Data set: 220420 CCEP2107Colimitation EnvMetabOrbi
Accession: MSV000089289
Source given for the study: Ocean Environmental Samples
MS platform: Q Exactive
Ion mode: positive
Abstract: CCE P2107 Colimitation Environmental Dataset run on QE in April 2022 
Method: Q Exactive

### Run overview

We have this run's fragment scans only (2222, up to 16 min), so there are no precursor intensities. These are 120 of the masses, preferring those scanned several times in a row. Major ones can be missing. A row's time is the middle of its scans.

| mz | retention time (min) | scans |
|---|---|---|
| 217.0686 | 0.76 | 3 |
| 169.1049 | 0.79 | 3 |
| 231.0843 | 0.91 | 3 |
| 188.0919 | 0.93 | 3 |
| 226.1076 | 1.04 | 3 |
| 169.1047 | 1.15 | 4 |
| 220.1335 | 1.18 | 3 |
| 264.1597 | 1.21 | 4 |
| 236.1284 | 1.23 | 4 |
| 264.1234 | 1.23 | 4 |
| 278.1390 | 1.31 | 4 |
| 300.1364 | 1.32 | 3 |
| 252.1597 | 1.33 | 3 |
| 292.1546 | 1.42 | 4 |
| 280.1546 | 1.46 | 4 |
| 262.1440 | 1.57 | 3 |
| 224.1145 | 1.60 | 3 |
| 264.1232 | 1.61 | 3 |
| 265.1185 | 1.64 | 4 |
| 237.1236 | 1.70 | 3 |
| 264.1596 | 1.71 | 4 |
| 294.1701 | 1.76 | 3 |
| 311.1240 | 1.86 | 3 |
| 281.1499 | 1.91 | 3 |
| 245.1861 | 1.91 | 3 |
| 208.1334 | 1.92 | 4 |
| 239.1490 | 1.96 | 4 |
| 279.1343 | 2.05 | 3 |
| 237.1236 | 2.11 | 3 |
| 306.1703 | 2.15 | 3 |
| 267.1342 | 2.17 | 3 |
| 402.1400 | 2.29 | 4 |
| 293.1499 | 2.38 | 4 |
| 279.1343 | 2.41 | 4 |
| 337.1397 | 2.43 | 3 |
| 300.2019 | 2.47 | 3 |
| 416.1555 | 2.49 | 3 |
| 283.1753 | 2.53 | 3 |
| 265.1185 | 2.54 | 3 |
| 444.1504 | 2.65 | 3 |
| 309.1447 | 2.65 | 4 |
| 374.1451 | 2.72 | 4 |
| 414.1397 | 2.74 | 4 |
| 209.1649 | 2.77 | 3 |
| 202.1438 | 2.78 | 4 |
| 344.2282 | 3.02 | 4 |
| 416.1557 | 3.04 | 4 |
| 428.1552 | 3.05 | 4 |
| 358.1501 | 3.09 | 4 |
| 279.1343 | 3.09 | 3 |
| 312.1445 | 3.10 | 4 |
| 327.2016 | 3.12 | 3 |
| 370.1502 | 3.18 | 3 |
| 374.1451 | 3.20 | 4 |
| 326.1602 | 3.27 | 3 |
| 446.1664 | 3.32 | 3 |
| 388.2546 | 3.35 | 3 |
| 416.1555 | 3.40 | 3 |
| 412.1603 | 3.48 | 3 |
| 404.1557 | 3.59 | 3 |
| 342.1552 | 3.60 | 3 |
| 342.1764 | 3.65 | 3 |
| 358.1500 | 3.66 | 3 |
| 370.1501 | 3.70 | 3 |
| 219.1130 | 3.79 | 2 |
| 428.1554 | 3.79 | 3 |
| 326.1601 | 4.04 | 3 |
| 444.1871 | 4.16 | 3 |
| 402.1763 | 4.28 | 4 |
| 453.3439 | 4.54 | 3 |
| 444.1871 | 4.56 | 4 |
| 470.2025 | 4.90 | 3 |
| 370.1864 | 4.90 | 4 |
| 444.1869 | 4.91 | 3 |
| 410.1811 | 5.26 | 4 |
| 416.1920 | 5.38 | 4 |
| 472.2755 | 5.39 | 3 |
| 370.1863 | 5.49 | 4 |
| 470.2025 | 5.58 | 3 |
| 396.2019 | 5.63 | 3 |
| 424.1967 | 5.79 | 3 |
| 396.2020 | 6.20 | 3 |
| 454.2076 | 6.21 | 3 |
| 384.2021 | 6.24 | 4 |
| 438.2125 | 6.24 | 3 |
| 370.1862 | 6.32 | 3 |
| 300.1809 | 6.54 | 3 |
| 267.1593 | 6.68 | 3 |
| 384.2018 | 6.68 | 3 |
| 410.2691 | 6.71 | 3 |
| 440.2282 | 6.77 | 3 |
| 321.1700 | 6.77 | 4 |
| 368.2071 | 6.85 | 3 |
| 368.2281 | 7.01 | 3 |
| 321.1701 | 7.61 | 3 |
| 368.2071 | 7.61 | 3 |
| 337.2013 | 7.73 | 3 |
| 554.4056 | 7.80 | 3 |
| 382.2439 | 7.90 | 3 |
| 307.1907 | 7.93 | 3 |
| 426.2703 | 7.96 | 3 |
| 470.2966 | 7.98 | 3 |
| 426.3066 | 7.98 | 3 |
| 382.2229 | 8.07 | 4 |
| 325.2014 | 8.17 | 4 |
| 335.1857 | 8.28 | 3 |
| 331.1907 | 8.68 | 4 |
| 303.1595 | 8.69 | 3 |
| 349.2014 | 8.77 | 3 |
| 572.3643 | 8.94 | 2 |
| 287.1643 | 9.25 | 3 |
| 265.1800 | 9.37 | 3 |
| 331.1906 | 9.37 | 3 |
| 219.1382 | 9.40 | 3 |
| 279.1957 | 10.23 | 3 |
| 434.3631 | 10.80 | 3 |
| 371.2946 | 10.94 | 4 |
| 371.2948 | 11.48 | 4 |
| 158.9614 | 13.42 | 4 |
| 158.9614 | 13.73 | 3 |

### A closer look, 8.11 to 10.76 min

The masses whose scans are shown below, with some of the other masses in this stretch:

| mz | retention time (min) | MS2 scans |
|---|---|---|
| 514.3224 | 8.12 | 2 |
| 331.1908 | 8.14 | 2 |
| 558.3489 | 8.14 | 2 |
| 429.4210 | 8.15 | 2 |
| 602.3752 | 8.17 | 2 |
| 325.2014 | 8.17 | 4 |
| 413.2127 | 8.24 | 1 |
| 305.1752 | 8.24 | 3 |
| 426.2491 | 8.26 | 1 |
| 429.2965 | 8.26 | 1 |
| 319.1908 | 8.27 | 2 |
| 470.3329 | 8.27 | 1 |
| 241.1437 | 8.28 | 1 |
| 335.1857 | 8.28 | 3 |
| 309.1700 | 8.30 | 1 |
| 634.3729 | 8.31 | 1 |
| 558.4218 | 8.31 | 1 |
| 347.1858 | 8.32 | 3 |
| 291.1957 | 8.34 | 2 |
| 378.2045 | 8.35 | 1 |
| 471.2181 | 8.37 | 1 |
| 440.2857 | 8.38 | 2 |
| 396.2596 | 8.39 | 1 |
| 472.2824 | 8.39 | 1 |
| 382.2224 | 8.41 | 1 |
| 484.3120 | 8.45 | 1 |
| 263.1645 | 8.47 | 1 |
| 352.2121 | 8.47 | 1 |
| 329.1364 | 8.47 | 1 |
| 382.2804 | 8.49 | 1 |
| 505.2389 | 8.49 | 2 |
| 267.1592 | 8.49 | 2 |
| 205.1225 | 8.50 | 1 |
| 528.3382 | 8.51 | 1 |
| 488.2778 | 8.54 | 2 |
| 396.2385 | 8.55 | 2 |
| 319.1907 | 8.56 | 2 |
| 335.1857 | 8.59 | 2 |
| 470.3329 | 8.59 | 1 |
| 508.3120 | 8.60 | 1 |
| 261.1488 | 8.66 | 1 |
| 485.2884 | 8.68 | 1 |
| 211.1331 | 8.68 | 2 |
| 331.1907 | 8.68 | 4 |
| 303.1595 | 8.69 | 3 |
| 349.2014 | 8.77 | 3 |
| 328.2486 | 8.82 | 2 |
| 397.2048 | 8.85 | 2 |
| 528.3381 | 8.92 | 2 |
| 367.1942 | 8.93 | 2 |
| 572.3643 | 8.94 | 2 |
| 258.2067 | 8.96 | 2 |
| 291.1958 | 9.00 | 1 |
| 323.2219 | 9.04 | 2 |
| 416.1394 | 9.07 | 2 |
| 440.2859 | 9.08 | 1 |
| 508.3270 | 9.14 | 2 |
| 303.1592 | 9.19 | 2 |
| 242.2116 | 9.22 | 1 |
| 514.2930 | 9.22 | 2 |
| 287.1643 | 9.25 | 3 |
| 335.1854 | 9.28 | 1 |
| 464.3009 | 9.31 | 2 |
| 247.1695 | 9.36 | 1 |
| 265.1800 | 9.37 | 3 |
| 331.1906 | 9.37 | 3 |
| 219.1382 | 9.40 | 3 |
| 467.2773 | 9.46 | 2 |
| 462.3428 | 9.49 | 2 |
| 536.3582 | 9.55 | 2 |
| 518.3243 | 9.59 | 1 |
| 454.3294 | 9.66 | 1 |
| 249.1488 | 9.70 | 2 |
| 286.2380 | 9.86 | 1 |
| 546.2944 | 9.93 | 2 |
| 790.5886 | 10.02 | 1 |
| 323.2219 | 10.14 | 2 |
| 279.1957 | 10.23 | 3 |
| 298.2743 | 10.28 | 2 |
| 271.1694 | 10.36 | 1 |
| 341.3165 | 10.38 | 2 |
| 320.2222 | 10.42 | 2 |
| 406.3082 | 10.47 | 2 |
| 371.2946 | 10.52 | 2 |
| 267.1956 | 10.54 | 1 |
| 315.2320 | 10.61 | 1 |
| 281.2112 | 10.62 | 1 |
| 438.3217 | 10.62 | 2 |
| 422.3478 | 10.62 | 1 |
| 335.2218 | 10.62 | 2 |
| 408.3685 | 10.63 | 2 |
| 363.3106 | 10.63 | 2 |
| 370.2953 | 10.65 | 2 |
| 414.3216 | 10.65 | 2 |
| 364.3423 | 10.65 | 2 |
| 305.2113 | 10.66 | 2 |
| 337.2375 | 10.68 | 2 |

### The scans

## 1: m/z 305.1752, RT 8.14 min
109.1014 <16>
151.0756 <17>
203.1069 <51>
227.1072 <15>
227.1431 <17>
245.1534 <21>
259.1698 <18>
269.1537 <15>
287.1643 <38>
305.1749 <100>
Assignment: The ion is C18H25O4+.
Annotated peaks:
- 305.1749 C18H25O4+ (precursor)
- 287.1643 C18H23O3+ loss of H2O
- 269.1537 C18H21O2+ loss of 2 H2O
- 259.1698 C17H23O2+ loss of CH2O2
- 245.1534 C16H21O2+ loss of C2H4O2
- 227.1431 C16H19O+ loss of C2H6O3
- 227.1072 C15H15O2+
- 203.1069 C13H15O2+ loss of C5H10O2
- 151.0756 C9H11O2+ loss of C9H14O2
- 109.1014 C8H13+ loss of C10H12O4

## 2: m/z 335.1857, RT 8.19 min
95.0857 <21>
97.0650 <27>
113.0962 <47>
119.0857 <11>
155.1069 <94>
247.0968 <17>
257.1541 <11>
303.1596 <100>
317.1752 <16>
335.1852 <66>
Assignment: The ion is C19H27O5+.
Annotated peaks:
- 335.1852 C19H27O5+ (precursor)
- 317.1752 C19H25O4+ loss of H2O
- 303.1596 C18H23O4+ loss of CH4O
- 257.1541 C17H21O2+ loss of C2H6O3
- 247.0968 C14H15O4+ loss of C5H12O
- 155.1069 C9H15O2+ loss of C10H12O3
- 119.0857 C9H11+
- 113.0962 C7H13O+
- 97.0650 C6H9O+
- 95.0857 C7H11+

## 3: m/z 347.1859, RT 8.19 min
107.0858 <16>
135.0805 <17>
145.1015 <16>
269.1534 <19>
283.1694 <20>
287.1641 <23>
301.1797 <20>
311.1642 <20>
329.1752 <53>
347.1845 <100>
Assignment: The ion is C20H27O5+.
Annotated peaks:
- 347.1845 C20H27O5+ (precursor)
- 329.1752 C20H25O4+ loss of H2O
- 311.1642 C20H23O3+ loss of 2 H2O
- 301.1797 C19H25O3+ loss of CH2O2
- 287.1641 C18H23O3+ loss of C2H4O2
- 283.1694 C19H23O2+ loss of CH2O2 + H2O
- 269.1534 C18H21O2+ loss of C2H6O3
- 145.1015 C11H13+
- 135.0805 C9H11O+
- 107.0858 C8H11+

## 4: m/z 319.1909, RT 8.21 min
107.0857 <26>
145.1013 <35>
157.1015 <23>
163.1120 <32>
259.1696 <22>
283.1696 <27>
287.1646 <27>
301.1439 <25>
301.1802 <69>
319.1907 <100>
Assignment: The ion is C19H27O4+.
Annotated peaks:
- 319.1907 C19H27O4+ (precursor)
- 301.1802 C19H25O3+ loss of H2O
- 287.1646 C18H23O3+ loss of CH4O
- 283.1696 C19H23O2+ loss of 2 H2O
- 259.1696 C17H23O2+ loss of C2H4O2
- 163.1120 C11H15O+ loss of C8H12O3
- 157.1015 C12H13+ loss of C7H14O4
- 145.1013 C11H13+ loss of C8H14O4
- 107.0857 C8H11+

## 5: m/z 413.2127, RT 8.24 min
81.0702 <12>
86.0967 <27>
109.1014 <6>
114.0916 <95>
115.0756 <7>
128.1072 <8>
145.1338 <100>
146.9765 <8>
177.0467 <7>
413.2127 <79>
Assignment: By mass alone: 145.1338 C7H17N2O+, 128.1072 C7H14NO+, 115.0756 C6H11O2+, 114.0916 C6H12NO+, 109.1014 C8H13+, 86.0967 C5H12N+, 81.0702 C6H9+. Formula: undetermined. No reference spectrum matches.

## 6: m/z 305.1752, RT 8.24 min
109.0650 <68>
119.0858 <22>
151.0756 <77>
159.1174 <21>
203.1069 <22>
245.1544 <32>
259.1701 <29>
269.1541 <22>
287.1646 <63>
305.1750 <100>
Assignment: The ion is C18H25O4+.
Annotated peaks:
- 305.1750 C18H25O4+ (precursor)
- 287.1646 C18H23O3+ loss of H2O
- 269.1541 C18H21O2+ loss of 2 H2O
- 259.1701 C17H23O2+ loss of CH2O2
- 245.1544 C16H21O2+ loss of C2H4O2
- 203.1069 C13H15O2+ loss of C5H10O2
- 159.1174 C12H15+ loss of C6H10O4
- 151.0756 C9H11O2+ loss of C9H14O2
- 119.0858 C9H11+ loss of C9H14O4
- 109.0650 C7H9O+ loss of C11H16O3

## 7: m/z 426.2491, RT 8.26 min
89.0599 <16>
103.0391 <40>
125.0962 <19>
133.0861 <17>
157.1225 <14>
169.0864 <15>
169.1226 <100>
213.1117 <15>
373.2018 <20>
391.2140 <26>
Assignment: Likely formula C22H32O7 ([M+NH4]+, ion C22H36NO7+). This scan alone may not settle the call.
Annotated peaks:
- 373.2018 C22H29O5+ loss of 2 H2O + NH3
- 213.1117 C11H17O4+
- 169.1226 C10H17O2+
- 169.0864 C9H13O3+
- 157.1225 C9H17O2+
- 133.0861 C6H13O3+
- 125.0962 C8H13O+
- 103.0391 C4H7O3+
- 89.0599 C4H9O2+

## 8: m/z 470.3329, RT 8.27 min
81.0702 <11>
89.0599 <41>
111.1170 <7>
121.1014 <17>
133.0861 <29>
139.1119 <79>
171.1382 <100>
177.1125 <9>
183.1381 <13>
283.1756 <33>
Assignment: Likely formula C22H44O9 ([M+NH4]+, ion C22H48NO9+).
Annotated peaks:
- 283.1756 C12H27O7+ loss of C10H21NO2
- 183.1381 C11H19O2+
- 177.1125 C8H17O4+
- 171.1382 C10H19O2+
- 139.1119 C9H15O+
- 133.0861 C6H13O3+
- 121.1014 C9H13+
- 111.1170 C8H15+
- 89.0599 C4H9O2+
- 81.0702 C6H9+

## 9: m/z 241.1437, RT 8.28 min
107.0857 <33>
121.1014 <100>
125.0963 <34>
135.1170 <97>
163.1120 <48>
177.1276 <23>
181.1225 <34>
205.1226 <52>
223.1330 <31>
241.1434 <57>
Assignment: Likely formula C13H20O4 ([M+H]+, ion C13H21O4+).
Annotated peaks:
- 241.1434 C13H21O4+ (precursor)
- 223.1330 C13H19O3+ loss of H2O
- 205.1226 C13H17O2+ loss of 2 H2O
- 181.1225 C11H17O2+ loss of C2H4O2
- 177.1276 C12H17O+ loss of CH2O2 + H2O
- 163.1120 C11H15O+ loss of C2H6O3
- 135.1170 C10H15+ loss of C3H6O4
- 125.0963 C8H13O+ loss of C5H8O3
- 121.1014 C9H13+ loss of C4H8O4
- 107.0857 C8H11+ loss of C5H10O4

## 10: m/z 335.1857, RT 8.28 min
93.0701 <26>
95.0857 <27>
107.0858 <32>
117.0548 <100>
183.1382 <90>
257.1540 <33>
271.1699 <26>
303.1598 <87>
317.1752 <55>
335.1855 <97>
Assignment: The ion is C19H27O5+.
Annotated peaks:
- 335.1855 C19H27O5+ (precursor)
- 317.1752 C19H25O4+ loss of H2O
- 303.1598 C18H23O4+ loss of CH4O
- 271.1699 C18H23O2+ loss of CH2O2 + H2O
- 257.1540 C17H21O2+ loss of C2H6O3
- 183.1382 C11H19O2+ loss of C8H8O3
- 117.0548 C5H9O3+
- 107.0858 C8H11+
- 95.0857 C7H11+
- 93.0701 C7H9+

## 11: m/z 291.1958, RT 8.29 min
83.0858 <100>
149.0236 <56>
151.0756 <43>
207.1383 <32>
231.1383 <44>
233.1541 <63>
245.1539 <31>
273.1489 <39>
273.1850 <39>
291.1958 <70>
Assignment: The ion is C18H27O3+.
Annotated peaks:
- 291.1958 C18H27O3+ (precursor)
- 273.1850 C18H25O2+ loss of H2O
- 245.1539 C16H21O2+ loss of C2H6O
- 233.1541 C15H21O2+ loss of C3H6O
- 231.1383 C15H19O2+ loss of C3H8O
- 207.1383 C13H19O2+ loss of C5H8O
- 151.0756 C9H11O2+ loss of C9H16O
- 149.0236 C8H5O3+ loss of C10H22
- 83.0858 C6H11+

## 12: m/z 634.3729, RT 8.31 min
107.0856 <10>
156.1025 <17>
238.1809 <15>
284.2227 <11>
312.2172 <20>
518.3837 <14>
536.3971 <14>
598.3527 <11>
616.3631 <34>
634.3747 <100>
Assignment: Losses from the precursor: H2O to 616.3631, 2 H2O to 598.3527, H3PO4 to 536.3971. By mass alone: 156.1025 C8H14NO2+, 107.0856 C8H11+. Formula: undetermined. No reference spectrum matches.

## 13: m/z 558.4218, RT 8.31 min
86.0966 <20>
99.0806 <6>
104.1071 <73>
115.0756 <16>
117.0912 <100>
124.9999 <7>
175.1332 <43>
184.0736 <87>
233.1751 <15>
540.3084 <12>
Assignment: By mass alone: 117.0912 C6H13O2+, 115.0756 C6H11O2+, 104.1071 C5H14NO+, 99.0806 C6H11O+, 86.0966 C5H12N+. Formula: undetermined. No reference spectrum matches.

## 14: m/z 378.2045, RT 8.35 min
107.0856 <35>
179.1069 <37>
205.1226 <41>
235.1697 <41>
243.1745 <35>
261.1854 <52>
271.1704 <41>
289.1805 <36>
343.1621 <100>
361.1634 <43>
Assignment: Best ion formula, uncertain: C18H33ClNO5+.
Annotated peaks:
- 261.1854 C17H25O2+
- 243.1745 C17H23O+
- 235.1697 C15H23O2+
- 205.1226 C13H17O2+
- 179.1069 C11H15O2+
- 107.0856 C8H11+

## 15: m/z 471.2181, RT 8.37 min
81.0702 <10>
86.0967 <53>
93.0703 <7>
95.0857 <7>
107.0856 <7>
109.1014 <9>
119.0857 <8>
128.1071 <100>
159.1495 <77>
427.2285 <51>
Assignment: Losses from the precursor: CO2 to 427.2285. By mass alone: 159.1495 C8H19N2O+, 128.1071 C7H14NO+, 119.0857 C9H11+, 109.1014 C8H13+, 107.0856 C8H11+, 95.0857 C7H11+, 93.0703 C7H9+, 86.0967 C5H12N+, 81.0702 C6H9+. Tentative formulas, best first: C18H35N2O12+ 0.14. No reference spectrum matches.

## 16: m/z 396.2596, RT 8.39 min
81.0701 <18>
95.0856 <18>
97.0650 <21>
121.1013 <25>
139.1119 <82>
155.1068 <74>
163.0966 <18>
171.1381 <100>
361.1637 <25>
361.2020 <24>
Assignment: Best ion formula, uncertain: C18H38NO8+.
Annotated peaks:
- 171.1381 C10H19O2+
- 163.0966 C7H15O4+
- 155.1068 C9H15O2+
- 139.1119 C9H15O+
- 121.1013 C9H13+
- 97.0650 C6H9O+
- 95.0856 C7H11+
- 81.0701 C6H9+

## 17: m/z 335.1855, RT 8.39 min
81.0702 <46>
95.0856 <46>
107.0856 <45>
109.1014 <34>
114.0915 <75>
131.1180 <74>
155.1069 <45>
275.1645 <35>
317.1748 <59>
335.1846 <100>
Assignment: The ion is C19H27O5+.
Annotated peaks:
- 335.1846 C19H27O5+ (precursor)
- 317.1748 C19H25O4+ loss of H2O
- 275.1645 C17H23O3+ loss of C2H4O2
- 155.1069 C9H15O2+ loss of C10H12O3
- 109.1014 C8H13+
- 107.0856 C8H11+
- 95.0856 C7H11+
- 81.0702 C6H9+

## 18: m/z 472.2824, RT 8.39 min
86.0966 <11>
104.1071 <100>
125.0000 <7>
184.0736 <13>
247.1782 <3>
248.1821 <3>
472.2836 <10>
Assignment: Tentative formulas, best first: C24H43NO6P+ 0.68. The first would be C24H42NO6P as [M+H]+. If C24H43NO6P+: assigned ions: 184.0736 C5H15NO4P+, 125.0000 C2H6O4P+, 104.1071 C5H14NO+, 86.0966 C5H12N+. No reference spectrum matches.

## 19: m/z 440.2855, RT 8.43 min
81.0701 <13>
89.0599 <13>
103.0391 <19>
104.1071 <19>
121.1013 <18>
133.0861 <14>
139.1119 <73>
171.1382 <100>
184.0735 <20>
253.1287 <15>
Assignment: Likely formula C20H38O9 ([M+NH4]+, ion C20H42NO9+). Class: Carboxylic acids and derivatives.
Annotated peaks:
- 253.1287 C10H21O7+ loss of C10H21NO2
- 171.1382 C10H19O2+
- 139.1119 C9H15O+
- 133.0861 C6H13O3+
- 121.1013 C9H13+
- 103.0391 C4H7O3+
- 89.0599 C4H9O2+
- 81.0701 C6H9+

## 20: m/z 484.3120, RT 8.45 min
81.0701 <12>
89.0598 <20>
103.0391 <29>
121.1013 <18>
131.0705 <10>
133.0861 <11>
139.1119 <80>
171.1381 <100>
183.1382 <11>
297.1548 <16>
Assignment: Likely formula C22H42O10 ([M+NH4]+, ion C22H46NO10+).
Annotated peaks:
- 297.1548 C12H25O8+ loss of C10H21NO2
- 183.1382 C11H19O2+
- 171.1381 C10H19O2+
- 139.1119 C9H15O+
- 133.0861 C6H13O3+
- 131.0705 C6H11O3+
- 121.1013 C9H13+
- 103.0391 C4H7O3+
- 89.0598 C4H9O2+
- 81.0701 C6H9+

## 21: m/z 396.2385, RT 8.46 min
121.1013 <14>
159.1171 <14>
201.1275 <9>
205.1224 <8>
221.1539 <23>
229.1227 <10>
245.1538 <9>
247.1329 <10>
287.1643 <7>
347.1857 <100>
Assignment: Likely formula C21H30O6 ([M+NH4]+, ion C21H34NO6+).
Annotated peaks:
- 347.1857 C20H27O5+
- 287.1643 C18H23O3+
- 247.1329 C15H19O3+ loss of C6H15NO3
- 245.1538 C16H21O2+ loss of C5H13NO4
- 221.1539 C14H21O2+ loss of C7H13NO4
- 205.1224 C13H17O2+ loss of C8H17NO4
- 201.1275 C14H17O+ loss of C7H17NO5
- 159.1171 C12H15+
- 121.1013 C9H13+

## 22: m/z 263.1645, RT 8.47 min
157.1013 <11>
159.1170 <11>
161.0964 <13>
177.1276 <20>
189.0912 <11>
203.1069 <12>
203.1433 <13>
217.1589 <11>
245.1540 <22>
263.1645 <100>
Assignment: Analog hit: artemisinin | CC1CCC2C(C)C(=O)OC3OC4(C)CCC1C32OO4 | [M+H-H2O]+ | delta -1.9793 | +CH2 -O. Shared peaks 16, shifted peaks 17. That gives C16H23O3+. Treat the relationship as a lead only.
Annotated peaks:
- 263.1645 C16H23O3+ (precursor)
- 245.1540 C16H21O2+ loss of H2O
- 217.1589 C15H21O+ loss of CH2O2
- 203.1433 C14H19O+ loss of C2H4O2
- 189.0912 C12H13O2+ loss of C4H10O
- 177.1276 C12H17O+ loss of C4H6O2
- 161.0964 C11H13O+ loss of C5H10O2
- 159.1170 C12H15+ loss of C4H8O3
- 157.1013 C12H13+ loss of C4H10O3

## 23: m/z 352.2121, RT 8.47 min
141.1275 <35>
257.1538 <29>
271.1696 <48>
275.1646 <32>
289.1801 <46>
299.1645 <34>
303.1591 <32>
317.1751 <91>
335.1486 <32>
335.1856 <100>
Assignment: Likely formula C19H26O5 ([M+NH4]+, ion C19H30NO5+).
Annotated peaks:
- 335.1856 C19H27O5+ loss of NH3
- 317.1751 C19H25O4+ loss of H2O + NH3
- 303.1591 C18H23O4+
- 299.1645 C19H23O3+ loss of 2 H2O + NH3
- 289.1801 C18H25O3+ loss of CH5NO2
- 275.1646 C17H23O3+ loss of C2H7NO2
- 271.1696 C18H23O2+
- 257.1538 C17H21O2+
- 141.1275 C9H17O+

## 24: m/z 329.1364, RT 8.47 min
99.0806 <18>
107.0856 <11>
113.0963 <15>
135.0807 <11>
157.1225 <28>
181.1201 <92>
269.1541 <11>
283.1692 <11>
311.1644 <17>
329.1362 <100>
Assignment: Best ion formula, uncertain: C17H22NaO5+.
Structure candidates for C17H22O5 [M+Na]+, most likely first:
- 2-(4-methyl-7-oxooctoxy)carbonylbenzoic acid, CC(=O)CCC(C)CCCOC(=O)c1ccccc1C(=O)O 23%
- something else 77%
Annotated peaks:
- 329.1362 C17H22NaO5+ (precursor)
- 181.1201 C9H18NaO2+ loss of C8H4O3
- 157.1225 C9H17O2+ loss of C8H5NaO3
- 135.0807 C9H11O+ loss of C8H11NaO4
- 113.0963 C7H13O+
- 107.0856 C8H11+
- 99.0806 C6H11O+

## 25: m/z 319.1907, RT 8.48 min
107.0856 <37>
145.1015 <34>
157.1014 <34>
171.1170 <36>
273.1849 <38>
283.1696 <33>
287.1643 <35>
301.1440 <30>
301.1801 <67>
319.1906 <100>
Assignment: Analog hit: parthenolide | C=C1C(=O)OC2C1CCC(C)=CCCC1(C)OC21 | [M+H]+ | delta +70.0419 | +C4H6O. 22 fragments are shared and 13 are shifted. That gives C19H26O4 ([M+H]+). The scaffold is a hypothesis.
Annotated peaks:
- 319.1906 C19H27O4+ (precursor)
- 301.1801 C19H25O3+ loss of H2O
- 283.1696 C19H23O2+ loss of 2 H2O
- 273.1849 C18H25O2+ loss of CH2O2
- 171.1170 C13H15+ loss of C6H12O4
- 157.1014 C12H13+ loss of C7H14O4
- 145.1015 C11H13+ loss of C8H14O4
- 107.0856 C8H11+

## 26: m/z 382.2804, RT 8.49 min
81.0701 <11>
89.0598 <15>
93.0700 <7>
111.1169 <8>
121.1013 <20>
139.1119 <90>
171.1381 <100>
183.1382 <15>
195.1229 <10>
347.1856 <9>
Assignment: Likely formula C18H36O7 ([M+NH4]+, ion C18H40NO7+).
Annotated peaks:
- 195.1229 C8H19O5+ loss of C10H21NO2
- 183.1382 C11H19O2+
- 171.1381 C10H19O2+
- 139.1119 C9H15O+
- 121.1013 C9H13+
- 111.1169 C8H15+
- 93.0700 C7H9+
- 89.0598 C4H9O2+
- 81.0701 C6H9+

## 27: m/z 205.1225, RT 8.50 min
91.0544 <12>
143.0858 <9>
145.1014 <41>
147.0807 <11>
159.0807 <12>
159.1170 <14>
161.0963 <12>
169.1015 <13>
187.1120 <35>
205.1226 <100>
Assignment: The ion is C13H17O2+.
Annotated peaks:
- 205.1226 C13H17O2+ (precursor)
- 187.1120 C13H15O+ loss of H2O
- 169.1015 C13H13+ loss of 2 H2O
- 161.0963 C11H13O+ loss of C2H4O
- 159.1170 C12H15+ loss of CH2O2
- 159.0807 C11H11O+ loss of C2H6O
- 147.0807 C10H11O+ loss of C3H6O
- 145.1014 C11H13+ loss of C2H4O2
- 143.0858 C11H11+ loss of C2H6O2
- 91.0544 C7H7+ loss of C6H10O2

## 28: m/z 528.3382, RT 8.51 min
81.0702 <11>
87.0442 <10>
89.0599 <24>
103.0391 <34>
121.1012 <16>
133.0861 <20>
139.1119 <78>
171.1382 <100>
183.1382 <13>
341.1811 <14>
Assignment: Likely formula C24H46O11 ([M+NH4]+, ion C24H50NO11+). Class: Carboxylic acids and derivatives.
Annotated peaks:
- 341.1811 C14H29O9+ loss of C10H21NO2
- 183.1382 C11H19O2+
- 171.1382 C10H19O2+
- 139.1119 C9H15O+
- 133.0861 C6H13O3+
- 121.1012 C9H13+
- 103.0391 C4H7O3+
- 89.0599 C4H9O2+
- 87.0442 C4H7O2+
- 81.0702 C6H9+

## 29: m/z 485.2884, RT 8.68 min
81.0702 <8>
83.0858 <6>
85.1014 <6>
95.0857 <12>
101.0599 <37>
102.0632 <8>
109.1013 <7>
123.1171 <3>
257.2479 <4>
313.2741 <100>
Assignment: A weak lead: LPG 16:0, C22H45O9P, [M+H]+.
Annotated peaks:
- 313.2741 C19H37O3+ loss of C3H9O6P
- 109.1013 C8H13+
- 101.0599 C5H9O2+
- 95.0857 C7H11+
- 85.1014 C6H13+
- 83.0858 C6H11+
- 81.0702 C6H9+

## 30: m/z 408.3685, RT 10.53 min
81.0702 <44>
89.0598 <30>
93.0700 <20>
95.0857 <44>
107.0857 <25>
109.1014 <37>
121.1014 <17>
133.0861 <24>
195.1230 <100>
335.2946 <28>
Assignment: Tentatively 2-[2-[2-(2-tetradecoxyethoxy)ethoxy]ethoxy]ethanol, CCCCCCCCCCCCCCOCCOCCOCCOCCO or a related isomer (C22H46O5, [M+NH4]+). Class: Organooxygen compounds. This scan alone may not settle the call.
Annotated peaks:
- 195.1230 C8H19O5+
- 121.1014 C9H13+
- 109.1014 C8H13+
- 107.0857 C8H11+
- 95.0857 C7H11+
- 93.0700 C7H9+
- 81.0702 C6H9+

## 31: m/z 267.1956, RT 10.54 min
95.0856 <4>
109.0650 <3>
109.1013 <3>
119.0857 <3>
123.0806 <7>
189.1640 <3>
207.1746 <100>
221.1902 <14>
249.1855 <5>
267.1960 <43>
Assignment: The ion is C16H27O3+.
Annotated peaks:
- 267.1960 C16H27O3+ (precursor)
- 249.1855 C16H25O2+ loss of H2O
- 221.1902 C15H25O+ loss of CH2O2
- 207.1746 C14H23O+ loss of C2H4O2
- 123.0806 C8H11O+ loss of C8H16O2

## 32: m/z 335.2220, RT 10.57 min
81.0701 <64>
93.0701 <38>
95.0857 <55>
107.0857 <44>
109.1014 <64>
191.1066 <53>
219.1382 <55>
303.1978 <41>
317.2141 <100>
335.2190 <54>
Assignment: Likely formula C20H30O4 ([M+H]+, ion C20H31O4+).
Structure candidates for C20H30O4 [M+H]+, most likely first:
- CC1(C(=O)O)CCCC2(C)C3=CCC4CC3(CCC12)CC4(O)CO 7%
- CC1(C(=O)O)CCCC2(C)C3CCC4CC3(CCC12)CC4C(=O)O 7%
- 14-deoxyandrographolide, C=C1CCC2C(C)(CO)C(O)CCC2(C)C1CCC1=CCOC1=O 4%
- Agathic acid, C=C1CCC2C(C)(C(=O)O)CCCC2(C)C1CCC(C)=CC(=O)O 3%
- something else 79%
Annotated peaks:
- 335.2190 C20H31O4+ (precursor)
- 219.1382 C14H19O2+ loss of C6H12O2
- 191.1066 C12H15O2+ loss of C8H16O2
- 109.1014 C8H13+
- 107.0857 C8H11+
- 95.0857 C7H11+
- 93.0701 C7H9+
- 81.0701 C6H9+

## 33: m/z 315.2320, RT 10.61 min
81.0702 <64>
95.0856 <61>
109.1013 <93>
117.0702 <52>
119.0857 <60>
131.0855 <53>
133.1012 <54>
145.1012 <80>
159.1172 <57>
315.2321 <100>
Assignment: The ion is C21H31O2+.
Annotated peaks:
- 315.2321 C21H31O2+ (precursor)
- 159.1172 C12H15+ loss of C9H16O2
- 145.1012 C11H13+ loss of C10H18O2
- 133.1012 C10H13+ loss of C11H18O2
- 131.0855 C10H11+ loss of C11H20O2
- 119.0857 C9H11+ loss of C12H20O2
- 117.0702 C9H9+ loss of C12H22O2
- 109.1013 C8H13+
- 95.0856 C7H11+
- 81.0702 C6H9+

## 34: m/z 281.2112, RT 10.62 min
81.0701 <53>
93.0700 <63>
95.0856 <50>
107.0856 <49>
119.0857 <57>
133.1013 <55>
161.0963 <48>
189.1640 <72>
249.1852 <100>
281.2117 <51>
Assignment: The ion is C17H29O3+.
Annotated peaks:
- 281.2117 C17H29O3+ (precursor)
- 249.1852 C16H25O2+ loss of CH4O
- 189.1640 C14H21+ loss of C3H8O3
- 133.1013 C10H13+ loss of C7H16O3
- 119.0857 C9H11+ loss of C8H18O3
- 107.0856 C8H11+ loss of C9H18O3
- 95.0856 C7H11+ loss of C10H18O3
- 93.0700 C7H9+ loss of C10H20O3
- 81.0701 C6H9+

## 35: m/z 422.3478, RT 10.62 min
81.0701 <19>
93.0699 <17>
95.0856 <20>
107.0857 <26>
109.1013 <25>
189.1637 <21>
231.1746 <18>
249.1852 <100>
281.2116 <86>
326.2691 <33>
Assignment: Tentative formulas, best first: C22H48NO6+ 0.54. The first would be C22H44O6 as [M+NH4]+. If C22H48NO6+: peaks explained: 326.2691 C19H36NO3+, 231.1746 C16H23O+, 189.1637 C14H21+, 109.1013 C8H13+, 107.0857 C8H11+, 95.0856 C7H11+, 93.0699 C7H9+, 81.0701 C6H9+. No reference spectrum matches.

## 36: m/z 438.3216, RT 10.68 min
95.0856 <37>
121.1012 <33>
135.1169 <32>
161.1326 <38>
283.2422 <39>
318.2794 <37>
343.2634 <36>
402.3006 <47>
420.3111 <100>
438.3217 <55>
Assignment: The ion is C25H44NO5+.
Annotated peaks:
- 438.3217 C25H44NO5+ (precursor)
- 420.3111 C25H42NO4+ loss of H2O
- 402.3006 C25H40NO3+ loss of 2 H2O
- 343.2634 C23H35O2+
- 318.2794 C21H36NO+ loss of C4H8O4
- 161.1326 C12H17+
- 135.1169 C10H15+
- 121.1012 C9H13+
- 95.0856 C7H11+

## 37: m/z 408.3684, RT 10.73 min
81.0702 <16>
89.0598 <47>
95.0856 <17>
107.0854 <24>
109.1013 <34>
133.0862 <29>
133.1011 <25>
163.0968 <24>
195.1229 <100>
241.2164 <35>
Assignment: Likely formula C22H46O5 ([M+NH4]+, ion C22H50NO5+). This scan alone may not settle the call.
Structure candidates for C22H46O5 [M+NH4]+, most likely first:
- 2-[2-[2-(2-tetradecoxyethoxy)ethoxy]ethoxy]ethanol, CCCCCCCCCCCCCCOCCOCCOCCOCCO 27%
- something else 73%
Annotated peaks:
- 195.1229 C8H19O5+
- 163.0968 C7H15O4+
- 133.1011 C10H13+
- 109.1013 C8H13+
- 107.0854 C8H11+
- 95.0856 C7H11+
- 81.0702 C6H9+

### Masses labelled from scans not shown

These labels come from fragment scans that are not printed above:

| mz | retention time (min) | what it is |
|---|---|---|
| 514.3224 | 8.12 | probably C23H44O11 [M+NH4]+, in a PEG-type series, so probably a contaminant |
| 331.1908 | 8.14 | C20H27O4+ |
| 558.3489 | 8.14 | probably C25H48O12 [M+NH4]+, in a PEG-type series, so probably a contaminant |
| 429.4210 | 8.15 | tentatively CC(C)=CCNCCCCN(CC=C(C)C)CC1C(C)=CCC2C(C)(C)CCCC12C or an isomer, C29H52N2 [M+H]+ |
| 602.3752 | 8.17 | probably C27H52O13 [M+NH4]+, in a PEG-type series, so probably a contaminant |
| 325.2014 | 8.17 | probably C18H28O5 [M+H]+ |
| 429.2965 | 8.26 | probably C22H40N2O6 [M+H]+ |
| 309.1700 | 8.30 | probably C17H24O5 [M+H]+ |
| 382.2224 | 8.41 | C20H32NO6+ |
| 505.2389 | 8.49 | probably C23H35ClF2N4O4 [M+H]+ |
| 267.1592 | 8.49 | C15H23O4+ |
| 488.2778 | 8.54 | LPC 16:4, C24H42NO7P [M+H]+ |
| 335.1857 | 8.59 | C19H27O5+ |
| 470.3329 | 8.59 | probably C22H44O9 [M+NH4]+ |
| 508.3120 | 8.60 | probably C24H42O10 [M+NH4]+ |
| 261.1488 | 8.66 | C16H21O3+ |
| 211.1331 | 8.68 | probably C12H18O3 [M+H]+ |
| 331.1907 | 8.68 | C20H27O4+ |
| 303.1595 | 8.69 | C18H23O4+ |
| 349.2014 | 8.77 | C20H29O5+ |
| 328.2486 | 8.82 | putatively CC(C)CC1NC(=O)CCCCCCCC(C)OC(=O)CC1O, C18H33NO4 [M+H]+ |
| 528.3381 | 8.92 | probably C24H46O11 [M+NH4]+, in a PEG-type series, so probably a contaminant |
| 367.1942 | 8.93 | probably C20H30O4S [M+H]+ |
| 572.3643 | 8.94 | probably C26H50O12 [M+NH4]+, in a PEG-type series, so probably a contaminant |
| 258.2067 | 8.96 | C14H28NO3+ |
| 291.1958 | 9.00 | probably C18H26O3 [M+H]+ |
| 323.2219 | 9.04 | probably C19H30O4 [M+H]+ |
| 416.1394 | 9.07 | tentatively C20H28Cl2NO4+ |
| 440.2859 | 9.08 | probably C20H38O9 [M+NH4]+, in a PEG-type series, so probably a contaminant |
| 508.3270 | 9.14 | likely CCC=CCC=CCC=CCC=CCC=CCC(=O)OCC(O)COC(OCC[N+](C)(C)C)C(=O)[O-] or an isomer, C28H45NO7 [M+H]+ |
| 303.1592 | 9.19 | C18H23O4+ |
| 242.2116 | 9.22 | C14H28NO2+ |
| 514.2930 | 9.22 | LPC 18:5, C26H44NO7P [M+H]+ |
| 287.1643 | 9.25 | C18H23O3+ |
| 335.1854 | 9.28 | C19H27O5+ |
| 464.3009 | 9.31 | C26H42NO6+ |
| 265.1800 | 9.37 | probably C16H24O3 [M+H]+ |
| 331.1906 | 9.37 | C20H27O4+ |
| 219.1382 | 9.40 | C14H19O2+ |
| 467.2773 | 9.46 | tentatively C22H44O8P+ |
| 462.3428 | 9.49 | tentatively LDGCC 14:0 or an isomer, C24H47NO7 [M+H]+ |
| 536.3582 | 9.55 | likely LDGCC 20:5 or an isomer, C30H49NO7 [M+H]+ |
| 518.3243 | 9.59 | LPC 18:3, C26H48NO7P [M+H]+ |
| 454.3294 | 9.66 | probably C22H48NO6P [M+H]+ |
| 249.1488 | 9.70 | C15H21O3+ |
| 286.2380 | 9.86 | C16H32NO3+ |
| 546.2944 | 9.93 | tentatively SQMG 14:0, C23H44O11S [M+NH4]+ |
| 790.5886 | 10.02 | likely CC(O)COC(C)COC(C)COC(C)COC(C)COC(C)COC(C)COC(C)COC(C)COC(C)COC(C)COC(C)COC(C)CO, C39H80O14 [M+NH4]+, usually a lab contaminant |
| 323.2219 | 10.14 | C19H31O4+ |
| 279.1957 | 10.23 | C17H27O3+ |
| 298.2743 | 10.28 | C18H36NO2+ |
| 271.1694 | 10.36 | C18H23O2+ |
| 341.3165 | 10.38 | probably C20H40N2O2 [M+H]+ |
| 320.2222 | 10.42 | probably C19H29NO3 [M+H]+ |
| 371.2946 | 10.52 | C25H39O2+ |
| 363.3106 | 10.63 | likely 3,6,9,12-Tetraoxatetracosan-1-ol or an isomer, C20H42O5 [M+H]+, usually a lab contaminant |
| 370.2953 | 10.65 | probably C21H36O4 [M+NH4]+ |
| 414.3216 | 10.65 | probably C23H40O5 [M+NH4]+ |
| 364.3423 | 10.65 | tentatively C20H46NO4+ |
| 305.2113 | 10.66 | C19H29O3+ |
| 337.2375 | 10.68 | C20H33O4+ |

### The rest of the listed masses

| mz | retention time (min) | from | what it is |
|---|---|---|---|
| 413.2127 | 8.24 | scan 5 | unknown |
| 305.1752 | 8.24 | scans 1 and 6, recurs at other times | C18H25O4+ (perhaps background, or a peak's tail) |
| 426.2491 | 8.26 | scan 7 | probably C22H32O7 [M+NH4]+ |
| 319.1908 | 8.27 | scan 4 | C19H27O4+ |
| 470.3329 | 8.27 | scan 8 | probably C22H44O9 [M+NH4]+ |
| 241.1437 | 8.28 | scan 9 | probably C13H20O4 [M+H]+ |
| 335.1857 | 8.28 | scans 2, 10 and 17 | C19H27O5+ |
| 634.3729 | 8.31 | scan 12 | unknown |
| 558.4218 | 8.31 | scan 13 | unknown |
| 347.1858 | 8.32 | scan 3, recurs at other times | C20H27O5+ (perhaps background, or a peak's tail) |
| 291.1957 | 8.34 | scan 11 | C18H27O3+ |
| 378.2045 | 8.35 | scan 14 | tentatively C18H33ClNO5+ |
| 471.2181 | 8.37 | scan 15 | unknown |
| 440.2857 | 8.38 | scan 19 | probably C20H38O9 [M+NH4]+, in a PEG-type series, so probably a contaminant |
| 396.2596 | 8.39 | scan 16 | tentatively C18H38NO8+, in a PEG-type series, so probably a contaminant |
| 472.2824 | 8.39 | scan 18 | unknown |
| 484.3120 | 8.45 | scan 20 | probably C22H42O10 [M+NH4]+, in a PEG-type series, so probably a contaminant |
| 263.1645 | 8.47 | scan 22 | C16H23O3+ |
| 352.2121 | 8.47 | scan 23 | probably C19H26O5 [M+NH4]+ |
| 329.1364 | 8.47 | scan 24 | tentatively C17H22NaO5+ |
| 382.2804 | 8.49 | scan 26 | probably C18H36O7 [M+NH4]+ |
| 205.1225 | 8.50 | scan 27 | C13H17O2+ |
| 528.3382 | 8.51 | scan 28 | probably C24H46O11 [M+NH4]+, in a PEG-type series, so probably a contaminant |
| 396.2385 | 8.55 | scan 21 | probably C21H30O6 [M+NH4]+ |
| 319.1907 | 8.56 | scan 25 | probably C19H26O4 [M+H]+ |
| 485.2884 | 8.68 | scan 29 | tentatively LPG 16:0, C22H45O9P [M+H]+ |
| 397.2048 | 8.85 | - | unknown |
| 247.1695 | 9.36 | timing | probably [M+H-H2O]+ of the molecule that gives 265.1800 (C16H24O3) |
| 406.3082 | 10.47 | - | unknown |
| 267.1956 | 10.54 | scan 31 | C16H27O3+ |
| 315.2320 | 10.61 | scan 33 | C21H31O2+ |
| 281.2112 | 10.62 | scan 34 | C17H29O3+ |
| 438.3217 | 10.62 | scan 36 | C25H44NO5+ |
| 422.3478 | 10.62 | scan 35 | unknown |
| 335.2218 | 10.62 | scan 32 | probably C20H30O4 [M+H]+ |
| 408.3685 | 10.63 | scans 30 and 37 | tentatively 2-[2-[2-(2-tetradecoxyethoxy)ethoxy]ethoxy]ethanol or an isomer, C22H46O5 [M+NH4]+, usually a lab contaminant |

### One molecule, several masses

- At 9.37 min, 2 masses probably come from one molecule, C16H24O3: 265.1800 [M+H]+ and 247.1695 [M+H-H2O]+.